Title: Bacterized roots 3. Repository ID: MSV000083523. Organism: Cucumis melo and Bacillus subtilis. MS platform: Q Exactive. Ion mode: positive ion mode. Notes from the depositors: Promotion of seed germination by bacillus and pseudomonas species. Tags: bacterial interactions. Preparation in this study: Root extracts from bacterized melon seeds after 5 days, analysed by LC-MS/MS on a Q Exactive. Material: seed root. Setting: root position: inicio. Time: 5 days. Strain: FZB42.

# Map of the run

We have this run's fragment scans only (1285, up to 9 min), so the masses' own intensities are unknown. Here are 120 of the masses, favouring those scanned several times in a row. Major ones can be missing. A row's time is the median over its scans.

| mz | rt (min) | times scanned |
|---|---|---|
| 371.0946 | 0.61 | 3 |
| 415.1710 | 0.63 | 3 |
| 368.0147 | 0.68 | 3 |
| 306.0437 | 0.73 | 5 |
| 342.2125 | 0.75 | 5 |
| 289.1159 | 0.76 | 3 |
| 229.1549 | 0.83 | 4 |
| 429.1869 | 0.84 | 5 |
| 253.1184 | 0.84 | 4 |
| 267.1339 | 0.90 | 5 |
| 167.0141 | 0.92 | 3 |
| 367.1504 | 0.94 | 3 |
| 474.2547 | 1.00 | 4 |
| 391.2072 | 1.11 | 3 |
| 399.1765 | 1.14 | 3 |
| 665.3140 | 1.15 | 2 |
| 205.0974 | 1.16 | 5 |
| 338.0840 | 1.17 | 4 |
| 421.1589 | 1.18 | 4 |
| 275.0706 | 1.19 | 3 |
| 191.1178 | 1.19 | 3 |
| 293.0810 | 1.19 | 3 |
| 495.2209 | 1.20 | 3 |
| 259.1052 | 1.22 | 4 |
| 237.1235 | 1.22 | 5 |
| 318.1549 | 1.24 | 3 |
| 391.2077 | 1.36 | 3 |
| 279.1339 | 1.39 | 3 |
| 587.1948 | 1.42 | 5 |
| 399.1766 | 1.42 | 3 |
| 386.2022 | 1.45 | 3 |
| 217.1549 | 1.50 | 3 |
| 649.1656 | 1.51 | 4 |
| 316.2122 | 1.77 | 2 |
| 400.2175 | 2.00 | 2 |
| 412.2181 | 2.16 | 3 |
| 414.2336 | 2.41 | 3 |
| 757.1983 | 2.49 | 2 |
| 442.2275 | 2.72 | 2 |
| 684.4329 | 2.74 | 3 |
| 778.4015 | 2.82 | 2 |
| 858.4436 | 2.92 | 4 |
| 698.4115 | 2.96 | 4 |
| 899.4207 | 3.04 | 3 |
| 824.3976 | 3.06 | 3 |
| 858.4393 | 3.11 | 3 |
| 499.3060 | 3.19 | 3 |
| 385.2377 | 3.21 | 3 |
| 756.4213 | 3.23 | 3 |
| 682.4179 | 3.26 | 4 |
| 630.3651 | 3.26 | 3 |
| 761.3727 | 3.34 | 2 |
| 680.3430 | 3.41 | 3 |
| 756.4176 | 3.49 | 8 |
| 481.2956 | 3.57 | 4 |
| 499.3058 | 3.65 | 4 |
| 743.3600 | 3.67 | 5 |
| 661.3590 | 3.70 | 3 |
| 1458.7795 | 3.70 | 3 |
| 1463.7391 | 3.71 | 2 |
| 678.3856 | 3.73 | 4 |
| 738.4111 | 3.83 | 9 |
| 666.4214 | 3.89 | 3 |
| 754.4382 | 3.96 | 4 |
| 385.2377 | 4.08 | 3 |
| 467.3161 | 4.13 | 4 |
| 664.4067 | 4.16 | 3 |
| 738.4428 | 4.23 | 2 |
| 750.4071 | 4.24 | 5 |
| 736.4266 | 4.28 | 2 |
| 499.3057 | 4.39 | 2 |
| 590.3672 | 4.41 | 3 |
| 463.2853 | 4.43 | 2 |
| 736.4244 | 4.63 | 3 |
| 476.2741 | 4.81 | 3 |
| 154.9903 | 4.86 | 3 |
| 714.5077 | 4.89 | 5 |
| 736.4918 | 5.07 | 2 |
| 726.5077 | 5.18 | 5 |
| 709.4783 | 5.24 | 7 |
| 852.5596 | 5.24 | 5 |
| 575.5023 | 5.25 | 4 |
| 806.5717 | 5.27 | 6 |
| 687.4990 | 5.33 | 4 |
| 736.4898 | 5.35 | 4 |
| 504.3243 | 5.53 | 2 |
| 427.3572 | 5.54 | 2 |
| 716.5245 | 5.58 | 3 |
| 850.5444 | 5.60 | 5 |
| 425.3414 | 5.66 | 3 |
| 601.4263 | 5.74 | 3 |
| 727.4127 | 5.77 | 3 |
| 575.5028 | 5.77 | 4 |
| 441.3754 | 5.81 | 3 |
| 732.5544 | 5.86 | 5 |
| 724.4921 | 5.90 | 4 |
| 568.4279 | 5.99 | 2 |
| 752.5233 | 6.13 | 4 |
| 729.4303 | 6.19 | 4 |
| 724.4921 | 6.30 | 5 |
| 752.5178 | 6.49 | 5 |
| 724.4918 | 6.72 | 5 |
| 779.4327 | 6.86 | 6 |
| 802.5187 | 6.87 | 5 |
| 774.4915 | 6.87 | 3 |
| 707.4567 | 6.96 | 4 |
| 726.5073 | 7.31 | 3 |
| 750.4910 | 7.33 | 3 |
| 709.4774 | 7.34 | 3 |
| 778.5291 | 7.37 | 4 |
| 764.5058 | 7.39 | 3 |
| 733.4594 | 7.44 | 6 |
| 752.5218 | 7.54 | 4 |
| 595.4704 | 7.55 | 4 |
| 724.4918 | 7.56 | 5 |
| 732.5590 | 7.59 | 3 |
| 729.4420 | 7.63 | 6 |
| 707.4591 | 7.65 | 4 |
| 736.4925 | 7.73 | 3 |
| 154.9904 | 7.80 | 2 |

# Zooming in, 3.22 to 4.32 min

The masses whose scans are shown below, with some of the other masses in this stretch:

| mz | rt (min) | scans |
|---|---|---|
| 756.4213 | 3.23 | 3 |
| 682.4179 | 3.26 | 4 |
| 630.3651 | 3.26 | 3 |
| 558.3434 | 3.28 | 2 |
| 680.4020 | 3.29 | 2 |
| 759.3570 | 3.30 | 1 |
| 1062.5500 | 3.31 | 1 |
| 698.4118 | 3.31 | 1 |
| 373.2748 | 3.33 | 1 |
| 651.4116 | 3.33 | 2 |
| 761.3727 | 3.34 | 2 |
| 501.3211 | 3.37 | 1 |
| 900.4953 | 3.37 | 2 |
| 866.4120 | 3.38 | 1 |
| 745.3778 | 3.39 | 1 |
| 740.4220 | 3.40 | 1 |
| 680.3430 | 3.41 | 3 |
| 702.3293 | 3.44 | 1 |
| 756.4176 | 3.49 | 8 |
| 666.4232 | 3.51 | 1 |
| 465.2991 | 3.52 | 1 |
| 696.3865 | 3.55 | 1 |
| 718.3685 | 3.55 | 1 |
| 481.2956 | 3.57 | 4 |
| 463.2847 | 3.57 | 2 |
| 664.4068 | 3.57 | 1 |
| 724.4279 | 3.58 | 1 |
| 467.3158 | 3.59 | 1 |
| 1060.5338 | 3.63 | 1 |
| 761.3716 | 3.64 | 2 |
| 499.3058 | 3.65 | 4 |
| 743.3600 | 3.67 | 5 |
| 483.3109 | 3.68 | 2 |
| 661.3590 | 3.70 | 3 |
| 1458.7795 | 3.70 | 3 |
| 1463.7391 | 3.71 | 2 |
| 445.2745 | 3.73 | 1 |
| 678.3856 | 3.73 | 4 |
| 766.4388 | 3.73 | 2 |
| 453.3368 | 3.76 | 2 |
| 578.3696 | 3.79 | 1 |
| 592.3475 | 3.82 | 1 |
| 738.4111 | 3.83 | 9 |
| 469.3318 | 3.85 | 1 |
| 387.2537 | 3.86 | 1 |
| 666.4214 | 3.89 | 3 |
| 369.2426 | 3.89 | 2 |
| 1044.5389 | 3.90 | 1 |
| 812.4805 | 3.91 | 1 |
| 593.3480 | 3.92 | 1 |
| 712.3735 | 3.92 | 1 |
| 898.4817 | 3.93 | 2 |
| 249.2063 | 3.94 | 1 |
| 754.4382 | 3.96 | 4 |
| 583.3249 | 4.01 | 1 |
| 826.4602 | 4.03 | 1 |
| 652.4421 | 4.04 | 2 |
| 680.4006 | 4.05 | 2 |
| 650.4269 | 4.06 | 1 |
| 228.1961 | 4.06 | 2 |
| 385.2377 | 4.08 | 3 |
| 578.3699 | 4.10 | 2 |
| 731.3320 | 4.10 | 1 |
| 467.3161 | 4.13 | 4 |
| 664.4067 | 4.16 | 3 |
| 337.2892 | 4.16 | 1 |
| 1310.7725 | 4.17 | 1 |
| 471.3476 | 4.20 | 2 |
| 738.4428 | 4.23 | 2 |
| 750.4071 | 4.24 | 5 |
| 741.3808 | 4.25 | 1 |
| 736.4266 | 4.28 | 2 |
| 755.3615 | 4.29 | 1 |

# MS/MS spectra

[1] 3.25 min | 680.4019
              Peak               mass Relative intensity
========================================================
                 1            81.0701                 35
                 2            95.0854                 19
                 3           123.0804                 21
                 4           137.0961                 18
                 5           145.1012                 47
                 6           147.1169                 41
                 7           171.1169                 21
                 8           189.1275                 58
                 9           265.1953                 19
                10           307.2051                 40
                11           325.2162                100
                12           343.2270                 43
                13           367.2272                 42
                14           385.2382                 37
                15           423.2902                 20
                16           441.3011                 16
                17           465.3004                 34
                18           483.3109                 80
C36H58NO11+; most likely C36H54O11 as [M+NH4]+. No structure assigned. Class: Steroids and steroid derivatives.
Peak assignments: 483.3109 C30H43O5+ | 441.3011 C28H41O4+ | 423.2902 C28H39O3+ | 385.2382 C24H33O4+ | 367.2272 C24H31O3+ | 343.2270 C22H31O3+ | 325.2162 C22H29O2+ | 307.2051 C22H27O+ | 265.1953 C20H25+ | 189.1275 C13H17O+ | 171.1169 C13H15+ | 147.1169 C11H15+ | 145.1012 C11H13+ | 137.0961 C9H13O+ | 123.0804 C8H11O+ | 95.0854 C7H11+ | 81.0701 C6H9+

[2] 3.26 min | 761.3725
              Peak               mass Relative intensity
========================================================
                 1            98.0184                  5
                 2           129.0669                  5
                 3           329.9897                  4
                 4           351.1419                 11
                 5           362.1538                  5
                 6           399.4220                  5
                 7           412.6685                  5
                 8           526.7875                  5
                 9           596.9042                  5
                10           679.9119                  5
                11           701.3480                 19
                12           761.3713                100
Best ion formula, uncertain: C38H58NaO14+. Class: Steroids and steroid derivatives.
Peak assignments: 761.3713 C38H58NaO14+ precursor | 701.3480 C36H54NaO12+ (C2H4O2 lost) | 351.1419 C16H24NaO7+

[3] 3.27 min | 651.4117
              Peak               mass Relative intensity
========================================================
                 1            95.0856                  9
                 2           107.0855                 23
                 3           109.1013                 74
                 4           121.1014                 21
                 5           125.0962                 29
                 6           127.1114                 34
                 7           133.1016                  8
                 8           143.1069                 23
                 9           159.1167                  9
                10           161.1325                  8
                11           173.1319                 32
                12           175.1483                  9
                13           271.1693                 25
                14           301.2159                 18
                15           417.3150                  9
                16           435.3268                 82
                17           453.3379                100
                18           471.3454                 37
Composition C36H59O10+; not identified further.
Peak assignments: 471.3454 C30H47O4+ | 453.3379 C30H45O3+ | 301.2159 C20H29O2+ | 271.1693 C18H23O2+ | 175.1483 C13H19+ | 173.1319 C13H17+ | 161.1325 C12H17+ | 159.1167 C12H15+ | 143.1069 C8H15O2+ | 133.1016 C10H13+ | 127.1114 C8H15O+ | 125.0962 C8H13O+ | 121.1014 C9H13+ | 109.1013 C8H13+ | 107.0855 C8H11+ | 95.0856 C7H11+

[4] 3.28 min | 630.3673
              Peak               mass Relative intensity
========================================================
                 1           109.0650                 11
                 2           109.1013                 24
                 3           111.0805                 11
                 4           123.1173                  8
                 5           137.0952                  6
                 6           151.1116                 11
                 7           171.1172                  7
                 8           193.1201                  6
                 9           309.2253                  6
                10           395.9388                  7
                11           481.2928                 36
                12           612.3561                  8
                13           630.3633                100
Precursor loses H2O to 612.3561. Low-mass fragments fit 171.1172 C13H15+, 123.1173 C9H15+, 111.0805 C7H11O+, 109.1013 C8H13+, 109.0650 C7H9O+.

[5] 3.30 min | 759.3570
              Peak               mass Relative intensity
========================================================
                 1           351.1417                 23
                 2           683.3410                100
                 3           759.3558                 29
C38H56NaO14+; most likely C38H56O14 as [M+Na]+. No structure assigned. Class: Steroids and steroid derivatives.
Peak assignments: 759.3558 C38H56NaO14+ precursor | 351.1417 C16H24NaO7+
Chance of each structure for C38H56O14 [M+Na]+: CC(=O)OC(C)(C)C=CC(=O)C(C)(O)C1C(O)CC2(C)C3CC=C4C(CC(OC5OC(CO)C(O)C(O)C5O)C(=O)C4(C)C)C3(CO)C(=O)CC12C (0.06) | CC(C)(C=CC(=O)C(C)(O)C1C(O)CC2(C)C3CC=C4C(CC(OC5OC(CO)C(O)C(O)C5O)C(=O)C4(C)C)C3(C)C(=O)CC12C)OC(=O)CO (in silico) (0.04) | other (0.90)

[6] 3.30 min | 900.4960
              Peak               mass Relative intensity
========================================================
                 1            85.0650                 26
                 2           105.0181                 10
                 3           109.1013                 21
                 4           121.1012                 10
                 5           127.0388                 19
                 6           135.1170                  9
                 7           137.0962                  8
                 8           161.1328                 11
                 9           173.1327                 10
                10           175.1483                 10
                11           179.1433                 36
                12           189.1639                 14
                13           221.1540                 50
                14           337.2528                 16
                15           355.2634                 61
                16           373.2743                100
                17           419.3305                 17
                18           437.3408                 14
C45H74NO17+; most likely C45H70O17 as [M+NH4]+. No structure assigned.
Peak assignments: 437.3408 C30H45O2+ | 419.3305 C30H43O+ | 373.2743 C24H37O3+ | 355.2634 C24H35O2+ | 337.2528 C24H33O+ | 221.1540 C14H21O2+ | 189.1639 C14H21+ | 179.1433 C12H19O+ | 175.1483 C13H19+ | 173.1327 C13H17+ | 161.1328 C12H17+ | 137.0962 C9H13O+ | 135.1170 C10H15+ | 127.0388 C6H7O3+ | 121.1012 C9H13+ | 109.1013 C8H13+ | 105.0181 C3H5O4+ | 85.0650 C5H9O+

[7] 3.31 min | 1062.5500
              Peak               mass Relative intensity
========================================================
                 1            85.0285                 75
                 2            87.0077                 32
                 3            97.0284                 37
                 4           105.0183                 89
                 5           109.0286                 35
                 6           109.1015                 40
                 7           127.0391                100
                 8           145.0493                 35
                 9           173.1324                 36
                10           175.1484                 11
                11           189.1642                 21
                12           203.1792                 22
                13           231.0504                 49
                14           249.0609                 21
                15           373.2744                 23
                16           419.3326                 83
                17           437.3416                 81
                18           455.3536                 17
C51H84NO22+; most likely C51H80O22 as [M+NH4]+. No structure assigned. Class: Prenol lipids.
Peak assignments: 455.3536 C30H47O3+ | 437.3416 C30H45O2+ | 419.3326 C30H43O+ | 373.2744 C24H37O3+ | 249.0609 C9H13O8+ | 231.0504 C9H11O7+ | 203.1792 C15H23+ | 189.1642 C14H21+ | 175.1484 C13H19+ | 173.1324 C13H17+ | 145.0493 C6H9O4+ | 127.0391 C6H7O3+ | 109.1015 C8H13+ | 109.0286 C6H5O2+ | 105.0183 C3H5O4+ | 97.0284 C5H5O2+ | 87.0077 C3H3O3+ | 85.0285 C4H5O2+

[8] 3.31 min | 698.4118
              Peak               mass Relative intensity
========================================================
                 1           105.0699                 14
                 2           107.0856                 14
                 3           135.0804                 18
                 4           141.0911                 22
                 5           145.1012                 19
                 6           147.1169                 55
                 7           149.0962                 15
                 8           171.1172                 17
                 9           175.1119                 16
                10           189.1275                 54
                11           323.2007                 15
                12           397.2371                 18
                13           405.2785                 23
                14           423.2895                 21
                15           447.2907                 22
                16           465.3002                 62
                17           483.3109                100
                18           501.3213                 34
Composition C36H60NO12+; not identified further.
Peak assignments: 501.3213 C30H45O6+ | 323.2007 C22H27O2+ | 189.1275 C13H17O+ | 175.1119 C12H15O+ | 171.1172 C13H15+ | 149.0962 C10H13O+ | 147.1169 C11H15+ | 145.1012 C11H13+ | 141.0911 C8H13O2+ | 135.0804 C9H11O+ | 107.0856 C8H11+ | 105.0699 C8H9+

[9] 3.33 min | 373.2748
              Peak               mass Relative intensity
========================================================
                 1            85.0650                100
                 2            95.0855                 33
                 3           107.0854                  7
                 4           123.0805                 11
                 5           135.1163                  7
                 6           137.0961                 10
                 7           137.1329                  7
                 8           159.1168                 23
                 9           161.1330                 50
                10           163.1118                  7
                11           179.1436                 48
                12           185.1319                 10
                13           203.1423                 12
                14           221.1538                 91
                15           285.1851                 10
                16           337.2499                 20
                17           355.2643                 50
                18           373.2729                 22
Composition C24H37O3+; not identified further. Class: Steroids and steroid derivatives.
Peak assignments: 373.2729 C24H37O3+ precursor | 355.2643 C24H35O2+ (H2O lost) | 285.1851 C19H25O2+ (C5H12O lost) | 221.1538 C14H21O2+ | 203.1423 C14H19O+ | 185.1319 C14H17+ | 179.1436 C12H19O+ | 163.1118 C11H15O+ | 161.1330 C12H17+ | 159.1168 C12H15+ | 137.1329 C10H17+ | 137.0961 C9H13O+ | 135.1163 C10H15+ | 123.0805 C8H11O+ | 107.0854 C8H11+ | 95.0855 C7H11+ | 85.0650 C5H9O+

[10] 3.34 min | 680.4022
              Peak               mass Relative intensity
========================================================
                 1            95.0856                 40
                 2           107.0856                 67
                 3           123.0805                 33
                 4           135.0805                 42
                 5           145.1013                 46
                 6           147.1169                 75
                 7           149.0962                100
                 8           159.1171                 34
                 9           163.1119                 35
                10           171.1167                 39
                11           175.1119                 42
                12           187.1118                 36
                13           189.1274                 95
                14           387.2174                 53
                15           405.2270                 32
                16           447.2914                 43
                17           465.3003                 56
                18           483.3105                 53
C36H58NO11+; most likely C36H54O11 as [M+NH4]+. No structure assigned. Class: Steroids and steroid derivatives.
Peak assignments: 483.3105 C30H43O5+ | 405.2270 C23H33O6+ | 387.2174 C23H31O5+ | 189.1274 C13H17O+ | 187.1118 C13H15O+ | 175.1119 C12H15O+ | 171.1167 C13H15+ | 163.1119 C11H15O+ | 159.1171 C12H15+ | 149.0962 C10H13O+ | 147.1169 C11H15+ | 145.1013 C11H13+ | 135.0805 C9H11O+ | 123.0805 C8H11O+ | 107.0856 C8H11+ | 95.0856 C7H11+

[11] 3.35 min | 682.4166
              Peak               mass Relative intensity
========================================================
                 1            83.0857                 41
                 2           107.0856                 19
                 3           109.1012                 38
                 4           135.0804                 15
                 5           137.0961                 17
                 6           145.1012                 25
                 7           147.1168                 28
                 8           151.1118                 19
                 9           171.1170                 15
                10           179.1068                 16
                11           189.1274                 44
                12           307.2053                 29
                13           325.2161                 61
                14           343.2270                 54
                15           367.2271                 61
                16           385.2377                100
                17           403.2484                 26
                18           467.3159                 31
C36H60NO11+; most likely C36H56O11 as [M+NH4]+. No structure assigned. Class: Steroids and steroid derivatives.
Peak assignments: 403.2484 C24H35O5+ | 385.2377 C24H33O4+ | 367.2271 C24H31O3+ | 343.2270 C22H31O3+ | 325.2161 C22H29O2+ | 307.2053 C22H27O+ | 189.1274 C13H17O+ | 179.1068 C11H15O2+ | 171.1170 C13H15+ | 151.1118 C10H15O+ | 147.1168 C11H15+ | 145.1012 C11H13+ | 137.0961 C9H13O+ | 135.0804 C9H11O+ | 109.1012 C8H13+ | 107.0856 C8H11+ | 83.0857 C6H11+

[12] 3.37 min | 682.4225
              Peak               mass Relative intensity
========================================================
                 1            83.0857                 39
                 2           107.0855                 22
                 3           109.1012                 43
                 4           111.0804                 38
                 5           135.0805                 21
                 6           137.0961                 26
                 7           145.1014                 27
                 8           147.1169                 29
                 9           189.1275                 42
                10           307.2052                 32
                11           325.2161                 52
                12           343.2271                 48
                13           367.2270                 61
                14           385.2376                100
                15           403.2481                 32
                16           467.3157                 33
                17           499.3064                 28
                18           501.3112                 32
Low-mass fragments fit 147.1169 C11H15+, 145.1014 C11H13+, 137.0961 C9H13O+, 135.0805 C9H11O+, 111.0804 C7H11O+, 109.1012 C8H13+, 107.0855 C8H11+, 83.0857 C6H11+. Ranked ion formulas (unconfirmed): C40H61NO6P+ 0.08.

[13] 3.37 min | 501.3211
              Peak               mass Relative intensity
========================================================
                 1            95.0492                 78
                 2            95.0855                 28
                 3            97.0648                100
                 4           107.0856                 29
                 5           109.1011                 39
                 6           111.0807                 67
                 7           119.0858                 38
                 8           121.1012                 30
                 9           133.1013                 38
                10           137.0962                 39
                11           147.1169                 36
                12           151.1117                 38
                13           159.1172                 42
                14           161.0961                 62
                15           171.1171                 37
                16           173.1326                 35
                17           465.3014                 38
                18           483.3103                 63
Composition C30H45O6+; not identified further. Class: Steroids and steroid derivatives.
Peak assignments: 483.3103 C30H43O5+ (H2O lost) | 465.3014 C30H41O4+ (2 H2O lost) | 173.1326 C13H17+ | 171.1171 C13H15+ | 161.0961 C11H13O+ | 159.1172 C12H15+ | 151.1117 C10H15O+ | 147.1169 C11H15+ | 137.0962 C9H13O+ | 133.1013 C10H13+ | 121.1012 C9H13+ | 119.0858 C9H11+ | 111.0807 C7H11O+ | 109.1011 C8H13+ | 107.0856 C8H11+ | 97.0648 C6H9O+ | 95.0855 C7H11+ | 95.0492 C6H7O+

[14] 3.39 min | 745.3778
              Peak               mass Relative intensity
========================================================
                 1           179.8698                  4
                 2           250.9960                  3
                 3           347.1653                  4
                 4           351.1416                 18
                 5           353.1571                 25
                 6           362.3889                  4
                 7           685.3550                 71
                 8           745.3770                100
[M+Na]+ of C38H58O13; a weak lead is CC(=O)OC(C)(C)C=CC(=O)C(C)(O)C1C(O)CC2(C)C3CC=C4C(CC(OC5OC(CO)C(O)C(O)C5O)C(O)C4(C)C)C3(C)C(=O)CC12C or something close to it. Class: Steroids and steroid derivatives.
Peak assignments: 745.3770 C38H58NaO13+ precursor | 685.3550 C36H54NaO11+ (C2H4O2 lost) | 353.1571 C16H26NaO7+ | 351.1416 C16H24NaO7+ | 347.1653 C23H23O3+
Chance of each structure for C38H58O13 [M+Na]+: CC(=O)OC(C)(C)C=CC(=O)C(C)(O)C1C(O)CC2(C)C3CC=C4C(CC(OC5OC(CO)C(O)C(O)C5O)C(O)C4(C)C)C3(C)C(=O)CC12C (0.37) | CC(=O)OC(C)(C)C=CC(=O)C(C)(O)C1C(O)CC2(C)C3CC=C4C(CC(O)C(OC5OC(CO)C(O)C(O)C5O)C4(C)C)C3(C)C(=O)CC12C (in silico) (0.04) | other (0.59)

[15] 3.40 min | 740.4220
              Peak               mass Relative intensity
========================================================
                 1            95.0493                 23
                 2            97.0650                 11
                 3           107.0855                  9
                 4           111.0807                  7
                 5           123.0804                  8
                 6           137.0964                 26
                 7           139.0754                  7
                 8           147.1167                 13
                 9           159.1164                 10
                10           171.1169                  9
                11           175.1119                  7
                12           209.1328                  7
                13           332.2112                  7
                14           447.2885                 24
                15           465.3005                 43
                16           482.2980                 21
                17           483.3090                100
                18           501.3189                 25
Comes out with scan 14, and together they fit one molecule, C38H58O13, as [M+Na]+ there and [M+NH4]+ here. The ion is then C38H62NO13+.
Peak assignments: 501.3189 C30H45O6+ | 483.3090 C30H43O5+ | 482.2980 C22H44NO10+ | 209.1328 C16H17+ | 175.1119 C12H15O+ | 171.1169 C13H15+ | 159.1164 C12H15+ | 147.1167 C11H15+ | 139.0754 C8H11O2+ | 137.0964 C9H13O+ | 123.0804 C8H11O+ | 111.0807 C7H11O+ | 107.0855 C8H11+ | 97.0650 C6H9O+ | 95.0493 C6H7O+

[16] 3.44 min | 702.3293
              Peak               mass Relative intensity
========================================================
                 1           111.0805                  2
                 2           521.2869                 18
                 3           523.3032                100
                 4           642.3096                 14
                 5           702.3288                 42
Best ion formula, uncertain: C35H53NNaO10S+.

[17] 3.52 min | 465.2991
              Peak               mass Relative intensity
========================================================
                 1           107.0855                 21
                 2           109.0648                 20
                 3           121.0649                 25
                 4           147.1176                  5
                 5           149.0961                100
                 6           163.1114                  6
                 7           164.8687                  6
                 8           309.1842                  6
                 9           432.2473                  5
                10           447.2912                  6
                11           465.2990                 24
Best ion formula, uncertain: C30H41O4+.
Peak assignments: 465.2990 C30H41O4+ precursor | 447.2912 C30H39O3+ (H2O lost) | 309.1842 C21H25O2+ | 163.1114 C11H15O+ | 149.0961 C10H13O+ | 147.1176 C11H15+ | 121.0649 C8H9O+ | 109.0648 C7H9O+ | 107.0855 C8H11+

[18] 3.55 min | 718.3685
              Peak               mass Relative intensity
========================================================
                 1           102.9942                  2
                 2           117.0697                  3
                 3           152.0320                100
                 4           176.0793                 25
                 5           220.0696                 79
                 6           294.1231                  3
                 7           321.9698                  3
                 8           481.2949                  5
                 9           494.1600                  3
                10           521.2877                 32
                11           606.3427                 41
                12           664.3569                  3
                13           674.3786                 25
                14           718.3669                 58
Precursor loses CO2 to 674.3786. Ranked ion formulas (unconfirmed): C33H57N3O12P+ 0.10.

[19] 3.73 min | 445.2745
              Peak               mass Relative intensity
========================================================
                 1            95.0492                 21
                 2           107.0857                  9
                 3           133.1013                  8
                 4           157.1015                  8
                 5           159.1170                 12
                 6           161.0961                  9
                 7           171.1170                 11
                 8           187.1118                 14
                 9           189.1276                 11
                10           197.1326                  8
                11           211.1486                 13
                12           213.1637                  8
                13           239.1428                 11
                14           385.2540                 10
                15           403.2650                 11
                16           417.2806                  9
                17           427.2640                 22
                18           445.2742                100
Best ion formula, uncertain: C30H37O3+. A better scan would help confirm this.
Peak assignments: 445.2742 C30H37O3+ precursor | 427.2640 C30H35O2+ (H2O lost) | 417.2806 C29H37O2+ (CO lost) | 403.2650 C28H35O2+ (C2H2O lost) | 385.2540 C28H33O+ (C2H4O2 lost) | 239.1428 C17H19O+ | 213.1637 C16H21+ | 211.1486 C16H19+ | 197.1326 C15H17+ | 189.1276 C13H17O+ | 187.1118 C13H15O+ | 171.1170 C13H15+ | 161.0961 C11H13O+ | 159.1170 C12H15+ | 157.1015 C12H13+ | 133.1013 C10H13+ | 107.0857 C8H11+ | 95.0492 C6H7O+

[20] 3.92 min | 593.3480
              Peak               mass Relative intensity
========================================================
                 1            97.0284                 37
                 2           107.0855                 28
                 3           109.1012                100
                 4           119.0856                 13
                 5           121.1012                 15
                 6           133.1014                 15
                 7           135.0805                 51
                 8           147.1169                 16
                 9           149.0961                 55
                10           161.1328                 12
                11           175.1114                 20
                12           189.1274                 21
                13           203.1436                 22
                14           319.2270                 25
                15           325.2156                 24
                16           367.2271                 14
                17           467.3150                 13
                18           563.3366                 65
Best ion formula, uncertain: C36H49O7+. This ion alone may not settle the call.
Peak assignments: 563.3366 C35H47O6+ (CH2O lost) | 467.3150 C30H43O4+ | 367.2271 C24H31O3+ | 325.2156 C22H29O2+ | 319.2270 C20H31O3+ | 203.1436 C14H19O+ | 189.1274 C13H17O+ | 175.1114 C12H15O+ | 161.1328 C12H17+ | 149.0961 C10H13O+ | 147.1169 C11H15+ | 135.0805 C9H11O+ | 133.1014 C10H13+ | 121.1012 C9H13+ | 119.0856 C9H11+ | 109.1012 C8H13+ | 107.0855 C8H11+ | 97.0284 C5H5O2+

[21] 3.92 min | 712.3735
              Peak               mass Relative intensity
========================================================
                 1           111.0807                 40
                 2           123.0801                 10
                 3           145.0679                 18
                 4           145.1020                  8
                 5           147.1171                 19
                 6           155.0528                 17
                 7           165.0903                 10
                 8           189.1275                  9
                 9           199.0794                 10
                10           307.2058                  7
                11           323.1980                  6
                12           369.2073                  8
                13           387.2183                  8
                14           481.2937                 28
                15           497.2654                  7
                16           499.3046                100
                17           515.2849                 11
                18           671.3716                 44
Best ion formula, uncertain: C36H58NO11S+. Class: Steroids and steroid derivatives.
Peak assignments: 671.3716 C34H57NO10S+• | 481.2937 C30H41O5+ | 369.2073 C23H29O4+ | 307.2058 C22H27O+ | 199.0794 C10H15O2S+ | 189.1275 C13H17O+ | 165.0903 C10H13O2+ | 155.0528 C8H11OS+ | 147.1171 C11H15+ | 145.1020 C11H13+ | 145.0679 C7H13OS+ | 123.0801 C8H11O+ | 111.0807 C7H11O+

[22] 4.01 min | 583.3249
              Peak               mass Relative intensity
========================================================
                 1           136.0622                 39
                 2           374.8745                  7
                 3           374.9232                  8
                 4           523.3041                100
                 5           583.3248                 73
C32H48NaO8+; most likely C32H48O8 as [M+Na]+. No structure assigned.
Peak assignments: 583.3248 C32H48NaO8+ precursor | 523.3041 C30H44NaO6+ (C2H4O2 lost)

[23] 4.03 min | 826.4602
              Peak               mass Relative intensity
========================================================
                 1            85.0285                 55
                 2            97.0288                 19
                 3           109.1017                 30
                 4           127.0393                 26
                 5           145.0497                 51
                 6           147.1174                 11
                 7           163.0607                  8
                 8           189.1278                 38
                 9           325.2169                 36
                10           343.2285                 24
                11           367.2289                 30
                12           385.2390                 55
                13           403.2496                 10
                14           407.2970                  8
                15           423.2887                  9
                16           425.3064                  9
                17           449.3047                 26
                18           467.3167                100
Best ion formula, uncertain: C42H68NO15+. Class: Steroids and steroid derivatives.
Peak assignments: 467.3167 C30H43O4+ | 449.3047 C30H41O3+ | 425.3064 C28H41O3+ | 423.2887 C28H39O3+ | 403.2496 C24H35O5+ | 385.2390 C24H33O4+ | 367.2289 C27H29N+• | 343.2285 C22H31O3+ | 325.2169 C22H29O2+ | 189.1278 C13H17O+ | 163.0607 C6H11O5+ | 147.1174 C11H15+ | 145.0497 C6H9O4+ | 127.0393 C6H7O3+ | 109.1017 C8H13+ | 97.0288 C5H5O2+ | 85.0285 C4H5O2+

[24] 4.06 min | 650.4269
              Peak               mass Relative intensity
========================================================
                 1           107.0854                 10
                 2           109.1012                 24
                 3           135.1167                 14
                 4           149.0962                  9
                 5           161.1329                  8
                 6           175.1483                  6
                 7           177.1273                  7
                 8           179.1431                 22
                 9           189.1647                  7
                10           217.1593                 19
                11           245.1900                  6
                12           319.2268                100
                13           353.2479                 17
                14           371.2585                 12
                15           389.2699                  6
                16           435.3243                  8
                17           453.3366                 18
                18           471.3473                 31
C36H60NO9+; most likely C36H56O9 as [M+NH4]+. No structure assigned.
Peak assignments: 471.3473 C30H47O4+ | 453.3366 C30H45O3+ | 389.2699 C24H37O4+ | 371.2585 C24H35O3+ | 353.2479 C24H33O2+ | 319.2268 C20H31O3+ | 245.1900 C17H25O+ | 217.1593 C15H21O+ | 189.1647 C14H21+ | 179.1431 C12H19O+ | 177.1273 C12H17O+ | 175.1483 C13H19+ | 161.1329 C12H17+ | 149.0962 C10H13O+ | 135.1167 C10H15+ | 109.1012 C8H13+ | 107.0854 C8H11+
Chance of each structure for C36H56O9 [M+NH4]+: CC(C)=CC1CC(C)(O)C2C(CC3(C)C4CC=C5C(CCC(OC6OC(CO)C(O)C(O)C6O)C5(C)C)C4(C)C(=O)CC23C)O1 (in silico) (0.14) | other (0.86)

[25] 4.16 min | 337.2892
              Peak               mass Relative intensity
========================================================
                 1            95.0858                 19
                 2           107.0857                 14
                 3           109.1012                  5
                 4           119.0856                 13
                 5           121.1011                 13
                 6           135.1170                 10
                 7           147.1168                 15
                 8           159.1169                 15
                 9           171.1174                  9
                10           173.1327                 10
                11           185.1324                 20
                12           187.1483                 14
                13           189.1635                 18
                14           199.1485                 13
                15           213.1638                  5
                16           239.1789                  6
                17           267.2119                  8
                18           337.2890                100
Best ion formula, uncertain: C25H37+.
Peak assignments: 337.2890 C25H37+ precursor | 267.2119 C20H27+ (C5H10 lost) | 239.1789 C18H23+ (C7H14 lost) | 213.1638 C16H21+ | 199.1485 C15H19+ | 189.1635 C14H21+ | 187.1483 C14H19+ | 185.1324 C14H17+ | 173.1327 C13H17+ | 171.1174 C13H15+ | 159.1169 C12H15+ | 147.1168 C11H15+ | 135.1170 C10H15+ | 121.1011 C9H13+ | 119.0856 C9H11+ | 109.1012 C8H13+ | 107.0857 C8H11+ | 95.0858 C7H11+

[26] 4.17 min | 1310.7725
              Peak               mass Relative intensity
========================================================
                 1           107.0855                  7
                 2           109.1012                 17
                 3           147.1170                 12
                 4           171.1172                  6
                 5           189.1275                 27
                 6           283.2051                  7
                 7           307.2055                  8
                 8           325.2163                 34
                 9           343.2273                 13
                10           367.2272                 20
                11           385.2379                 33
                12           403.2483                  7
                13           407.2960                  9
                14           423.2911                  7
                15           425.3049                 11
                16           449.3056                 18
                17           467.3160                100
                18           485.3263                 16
C72H112NO20+; most likely C36H54O10 as [2M+NH4]+. No structure assigned. Class: Steroids and steroid derivatives. This ion alone may not settle the call.
Peak assignments: 485.3263 C30H45O5+ | 467.3160 C30H43O4+ | 449.3056 C30H41O3+ | 425.3049 C28H41O3+ | 423.2911 C28H39O3+ | 407.2960 C28H39O2+ | 403.2483 C24H35O5+ | 385.2379 C24H33O4+ | 367.2272 C24H31O3+ | 343.2273 C22H31O3+ | 325.2163 C22H29O2+ | 307.2055 C22H27O+ | 283.2051 C20H27O+ | 189.1275 C13H17O+ | 171.1172 C13H15+ | 147.1170 C11H15+ | 109.1012 C8H13+ | 107.0855 C8H11+

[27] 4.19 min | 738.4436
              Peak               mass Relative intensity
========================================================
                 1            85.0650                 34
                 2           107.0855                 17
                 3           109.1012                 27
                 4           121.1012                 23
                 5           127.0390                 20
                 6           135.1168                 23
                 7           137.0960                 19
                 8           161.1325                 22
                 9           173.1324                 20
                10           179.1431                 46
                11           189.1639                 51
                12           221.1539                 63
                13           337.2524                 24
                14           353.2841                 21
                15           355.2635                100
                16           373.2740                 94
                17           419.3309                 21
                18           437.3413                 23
Ranked ion formulas (unconfirmed): C39H64NO12+ 0.58. Under C39H64NO12+: fragments: 437.3413 C30H45O2+, 419.3309 C30H43O+, 373.2740 C24H37O3+, 355.2635 C24H35O2+, 353.2841 C25H37O+, 337.2524 C24H33O+, 221.1539 C14H21O2+, 189.1639 C14H21+, 179.1431 C12H19O+, 173.1324 C13H17+, 161.1325 C12H17+, 137.0960 C9H13O+, 135.1168 C10H15+, 127.0390 C6H7O3+, 121.1012 C9H13+, 109.1012 C8H13+, 107.0855 C8H11+, 85.0650 C5H9O+.

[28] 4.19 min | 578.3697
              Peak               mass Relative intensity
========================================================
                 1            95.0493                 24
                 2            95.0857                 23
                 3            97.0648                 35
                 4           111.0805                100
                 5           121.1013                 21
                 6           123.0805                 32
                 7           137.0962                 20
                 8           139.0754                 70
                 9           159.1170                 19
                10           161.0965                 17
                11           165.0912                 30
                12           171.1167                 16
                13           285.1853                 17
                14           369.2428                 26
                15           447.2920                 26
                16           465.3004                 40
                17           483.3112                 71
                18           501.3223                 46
C32H52NO8+; most likely C32H48O8 as [M+NH4]+. No structure assigned. Class: Steroids and steroid derivatives.
Peak assignments: 501.3223 C30H45O6+ (C2H7NO2 lost) | 483.3112 C30H43O5+ | 465.3004 C30H41O4+ | 369.2428 C24H33O3+ | 285.1853 C19H25O2+ | 171.1167 C13H15+ | 165.0912 C10H13O2+ | 161.0965 C11H13O+ | 159.1170 C12H15+ | 139.0754 C8H11O2+ | 137.0962 C9H13O+ | 123.0805 C8H11O+ | 121.1013 C9H13+ | 111.0805 C7H11O+ | 97.0648 C6H9O+ | 95.0857 C7H11+ | 95.0493 C6H7O+
Chance of each structure for C32H48O8 [M+NH4]+: Cucurbitacin c, CC(=O)OC(C)(C)C=CC(=O)C(C)(O)C1C(O)CC2(C)C3CC=C4C(CCC(O)C4(C)C)C3(CO)C(=O)CC12C (0.27) | Cucurbitacin q1, CC(=O)OC(C)(C)C=CC(=O)C(C)(O)C1C(O)CC2(C)C3CC=C4C(CC(O)C(O)C4(C)C)C3(C)C(=O)CC12C (0.25) | CC(=O)OC(C)(C)C=CC(=O)C(C)(O)C1C(O)CC2(C)C3CC=C(C(C)C)C(CC(=O)CO)C3(C)C(=O)CC12C (0.03) | other (0.45)

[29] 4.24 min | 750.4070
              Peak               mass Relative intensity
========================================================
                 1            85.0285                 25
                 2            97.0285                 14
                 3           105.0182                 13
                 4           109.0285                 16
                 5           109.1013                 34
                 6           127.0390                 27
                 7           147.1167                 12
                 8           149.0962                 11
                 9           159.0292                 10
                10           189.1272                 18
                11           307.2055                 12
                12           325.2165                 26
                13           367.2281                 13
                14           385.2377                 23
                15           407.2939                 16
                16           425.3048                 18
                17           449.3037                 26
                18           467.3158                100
C39H60NO13+; most likely C39H56O13 as [M+NH4]+. No structure assigned.
Peak assignments: 467.3158 C30H43O4+ | 449.3037 C30H41O3+ | 425.3048 C28H41O3+ | 407.2939 C28H39O2+ | 385.2377 C24H33O4+ | 367.2281 C24H31O3+ | 325.2165 C22H29O2+ | 307.2055 C22H27O+ | 189.1272 C13H17O+ | 159.0292 C6H7O5+ | 149.0962 C10H13O+ | 147.1167 C11H15+ | 127.0390 C6H7O3+ | 109.1013 C8H13+ | 109.0285 C6H5O2+ | 105.0182 C3H5O4+ | 97.0285 C5H5O2+ | 85.0285 C4H5O2+
Chance of each structure for C39H56O13 [M+NH4]+: CC(C)=CC1CC(C)(O)C2C(CC3(C)C4CC=C5C(CC(OC6OC(COC(=O)CC(=O)O)C(O)C(O)C6O)C(=O)C5(C)C)C4(C)C(=O)CC23C)O1 (in silico) (0.17) | other (0.83)

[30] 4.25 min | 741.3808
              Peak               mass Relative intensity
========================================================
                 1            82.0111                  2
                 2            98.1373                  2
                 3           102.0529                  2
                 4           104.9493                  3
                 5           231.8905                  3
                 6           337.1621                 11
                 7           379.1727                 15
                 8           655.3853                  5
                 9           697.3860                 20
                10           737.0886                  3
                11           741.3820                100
Composition C39H58NaO12+; not identified further. This ion alone may not settle the call.

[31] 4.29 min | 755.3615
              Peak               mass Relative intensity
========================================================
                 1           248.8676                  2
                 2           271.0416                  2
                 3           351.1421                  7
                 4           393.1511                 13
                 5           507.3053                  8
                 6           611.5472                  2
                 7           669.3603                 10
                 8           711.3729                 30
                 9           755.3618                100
Appears at about the same time as scan 29, and the two masses fit one molecule, C39H56O13, as [M+NH4]+ there and [M+Na]+ here. The ion is then C39H56NaO13+.
Peak assignments: 755.3618 C39H56NaO13+ precursor | 711.3729 C38H56NaO11+ (CO2 lost) | 669.3603 C36H54NaO10+ (C3H2O3 lost) | 393.1511 C18H26NaO8+ | 351.1421 C16H24NaO7+ | 271.0416 C9H12NaO8+
Chance of each structure for C39H56O13 [M+Na]+: CC(C)=CC1CC(C)(O)C2C(CC3(C)C4CC=C5C(CC(OC6OC(COC(=O)CC(=O)O)C(O)C(O)C6O)C(=O)C5(C)C)C4(C)C(=O)CC23C)O1 (in silico) (0.12) | other (0.88)

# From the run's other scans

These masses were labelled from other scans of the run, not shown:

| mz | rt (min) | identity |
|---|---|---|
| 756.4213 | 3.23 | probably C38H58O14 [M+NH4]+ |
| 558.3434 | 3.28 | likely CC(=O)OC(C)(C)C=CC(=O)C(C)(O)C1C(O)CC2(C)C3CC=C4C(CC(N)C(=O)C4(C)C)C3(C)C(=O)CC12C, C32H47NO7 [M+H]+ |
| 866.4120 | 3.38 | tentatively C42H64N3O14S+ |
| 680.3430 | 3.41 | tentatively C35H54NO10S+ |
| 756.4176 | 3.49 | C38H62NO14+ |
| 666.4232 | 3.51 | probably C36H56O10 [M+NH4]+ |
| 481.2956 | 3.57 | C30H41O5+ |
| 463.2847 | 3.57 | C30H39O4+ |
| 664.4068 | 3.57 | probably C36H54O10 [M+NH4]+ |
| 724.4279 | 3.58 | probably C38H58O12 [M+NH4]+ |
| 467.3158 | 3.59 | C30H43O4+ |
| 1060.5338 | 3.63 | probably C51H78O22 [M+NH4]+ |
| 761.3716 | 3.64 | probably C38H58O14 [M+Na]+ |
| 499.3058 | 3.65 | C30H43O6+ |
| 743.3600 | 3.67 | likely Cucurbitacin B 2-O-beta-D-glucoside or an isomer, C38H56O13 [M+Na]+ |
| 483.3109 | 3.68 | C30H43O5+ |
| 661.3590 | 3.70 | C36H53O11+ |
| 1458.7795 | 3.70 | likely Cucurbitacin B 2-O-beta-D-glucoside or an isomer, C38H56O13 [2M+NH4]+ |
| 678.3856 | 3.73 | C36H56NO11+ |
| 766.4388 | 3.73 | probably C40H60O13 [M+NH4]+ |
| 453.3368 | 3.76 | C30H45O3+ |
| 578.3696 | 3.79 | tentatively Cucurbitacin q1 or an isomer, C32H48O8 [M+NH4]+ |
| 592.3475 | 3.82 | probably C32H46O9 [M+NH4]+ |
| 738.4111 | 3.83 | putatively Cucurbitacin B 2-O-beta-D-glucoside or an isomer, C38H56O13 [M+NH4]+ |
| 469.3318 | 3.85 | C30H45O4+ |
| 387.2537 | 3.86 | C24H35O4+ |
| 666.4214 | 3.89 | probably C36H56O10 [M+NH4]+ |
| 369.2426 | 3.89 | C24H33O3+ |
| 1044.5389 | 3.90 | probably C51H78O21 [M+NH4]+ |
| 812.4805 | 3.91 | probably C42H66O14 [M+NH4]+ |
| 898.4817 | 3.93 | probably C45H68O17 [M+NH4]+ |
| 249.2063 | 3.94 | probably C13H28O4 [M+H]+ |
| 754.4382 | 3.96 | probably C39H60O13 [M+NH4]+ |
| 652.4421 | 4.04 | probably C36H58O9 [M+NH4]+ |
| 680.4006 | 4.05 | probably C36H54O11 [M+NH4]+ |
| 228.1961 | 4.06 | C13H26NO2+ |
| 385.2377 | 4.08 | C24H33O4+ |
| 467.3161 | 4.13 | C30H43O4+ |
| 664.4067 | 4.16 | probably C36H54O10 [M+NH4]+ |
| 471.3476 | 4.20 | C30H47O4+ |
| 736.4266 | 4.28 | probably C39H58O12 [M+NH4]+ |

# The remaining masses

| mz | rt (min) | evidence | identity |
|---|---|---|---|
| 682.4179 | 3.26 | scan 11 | probably C36H56O11 [M+NH4]+ |
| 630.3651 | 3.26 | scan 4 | unknown |
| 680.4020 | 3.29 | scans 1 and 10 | probably C36H54O11 [M+NH4]+ |
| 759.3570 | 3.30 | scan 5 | probably C38H56O14 [M+Na]+ |
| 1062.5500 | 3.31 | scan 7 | probably C51H80O22 [M+NH4]+ |
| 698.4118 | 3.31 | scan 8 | C36H60NO12+ |
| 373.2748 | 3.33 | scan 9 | C24H37O3+ |
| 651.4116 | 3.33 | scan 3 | C36H59O10+ |
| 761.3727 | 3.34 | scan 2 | tentatively C38H58NaO14+ |
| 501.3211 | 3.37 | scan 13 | C30H45O6+ |
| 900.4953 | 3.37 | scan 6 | probably C45H70O17 [M+NH4]+ |
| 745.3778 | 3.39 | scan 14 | tentatively CC(=O)OC(C)(C)C=CC(=O)C(C)(O)C1C(O)CC2(C)C3CC=C4C(CC(OC5OC(CO)C(O)C(O)C5O)C(O)C4(C)C)C3(C)C(=O)CC12C or an isomer, C38H58O13 [M+Na]+ |
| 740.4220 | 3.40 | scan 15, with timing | probably [M+NH4]+ of the molecule that gives 745.3778 (C38H58O13) |
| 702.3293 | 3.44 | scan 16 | tentatively C35H53NNaO10S+ |
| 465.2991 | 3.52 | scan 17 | tentatively C30H41O4+ |
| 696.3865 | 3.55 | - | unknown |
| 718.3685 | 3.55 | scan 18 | unknown |
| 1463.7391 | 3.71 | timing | probably [2M+Na]+ of the molecule that gives 1458.7795 (likely Cucurbitacin B 2-O-beta-D-glucoside or an isomer) |
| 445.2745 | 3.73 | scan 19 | tentatively C30H37O3+ |
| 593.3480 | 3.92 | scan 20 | tentatively C36H49O7+ |
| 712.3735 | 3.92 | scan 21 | tentatively C36H58NO11S+ |
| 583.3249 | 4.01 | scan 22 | probably C32H48O8 [M+Na]+ |
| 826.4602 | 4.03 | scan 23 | tentatively C42H68NO15+ |
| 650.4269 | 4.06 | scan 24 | probably C36H56O9 [M+NH4]+ |
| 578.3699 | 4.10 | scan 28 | probably C32H48O8 [M+NH4]+ |
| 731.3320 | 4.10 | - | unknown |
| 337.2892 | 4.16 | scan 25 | tentatively C25H37+ |
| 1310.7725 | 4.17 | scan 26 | probably C36H54O10 [2M+NH4]+ |
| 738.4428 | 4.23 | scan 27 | unknown |
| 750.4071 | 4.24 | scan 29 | probably C39H56O13 [M+NH4]+ |
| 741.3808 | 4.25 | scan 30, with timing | probably [M+Na]+ of the molecule that gives 736.4266 (C39H58O12) |
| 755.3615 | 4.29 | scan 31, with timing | probably [M+Na]+ of the molecule that gives 750.4071 (C39H56O13) |

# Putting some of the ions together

- At 3.39 min, 2 masses probably come from one molecule, tentatively CC(=O)OC(C)(C)C=CC(=O)C(C)(O)C1C(O)CC2(C)C3CC=C4C(CC(OC5OC(CO)C(O)C(O)C5O)C(O)C4(C)C)C3(C)C(=O)CC12C or an isomer (C38H58O13): 745.3778 [M+Na]+ and 740.4220 [M+NH4]+.
- At 3.70 min, 2 masses probably come from one molecule, likely Cucurbitacin B 2-O-beta-D-glucoside or an isomer (C38H56O13): 1458.7795 [2M+NH4]+ and 1463.7391 [2M+Na]+.
- At 4.24 min, 2 masses probably come from one molecule, C39H56O13: 750.4071 [M+NH4]+ and 755.3615 [M+Na]+.
- At 4.28 min, 2 masses probably come from one molecule, C39H58O12: 736.4266 [M+NH4]+ and 741.3808 [M+Na]+.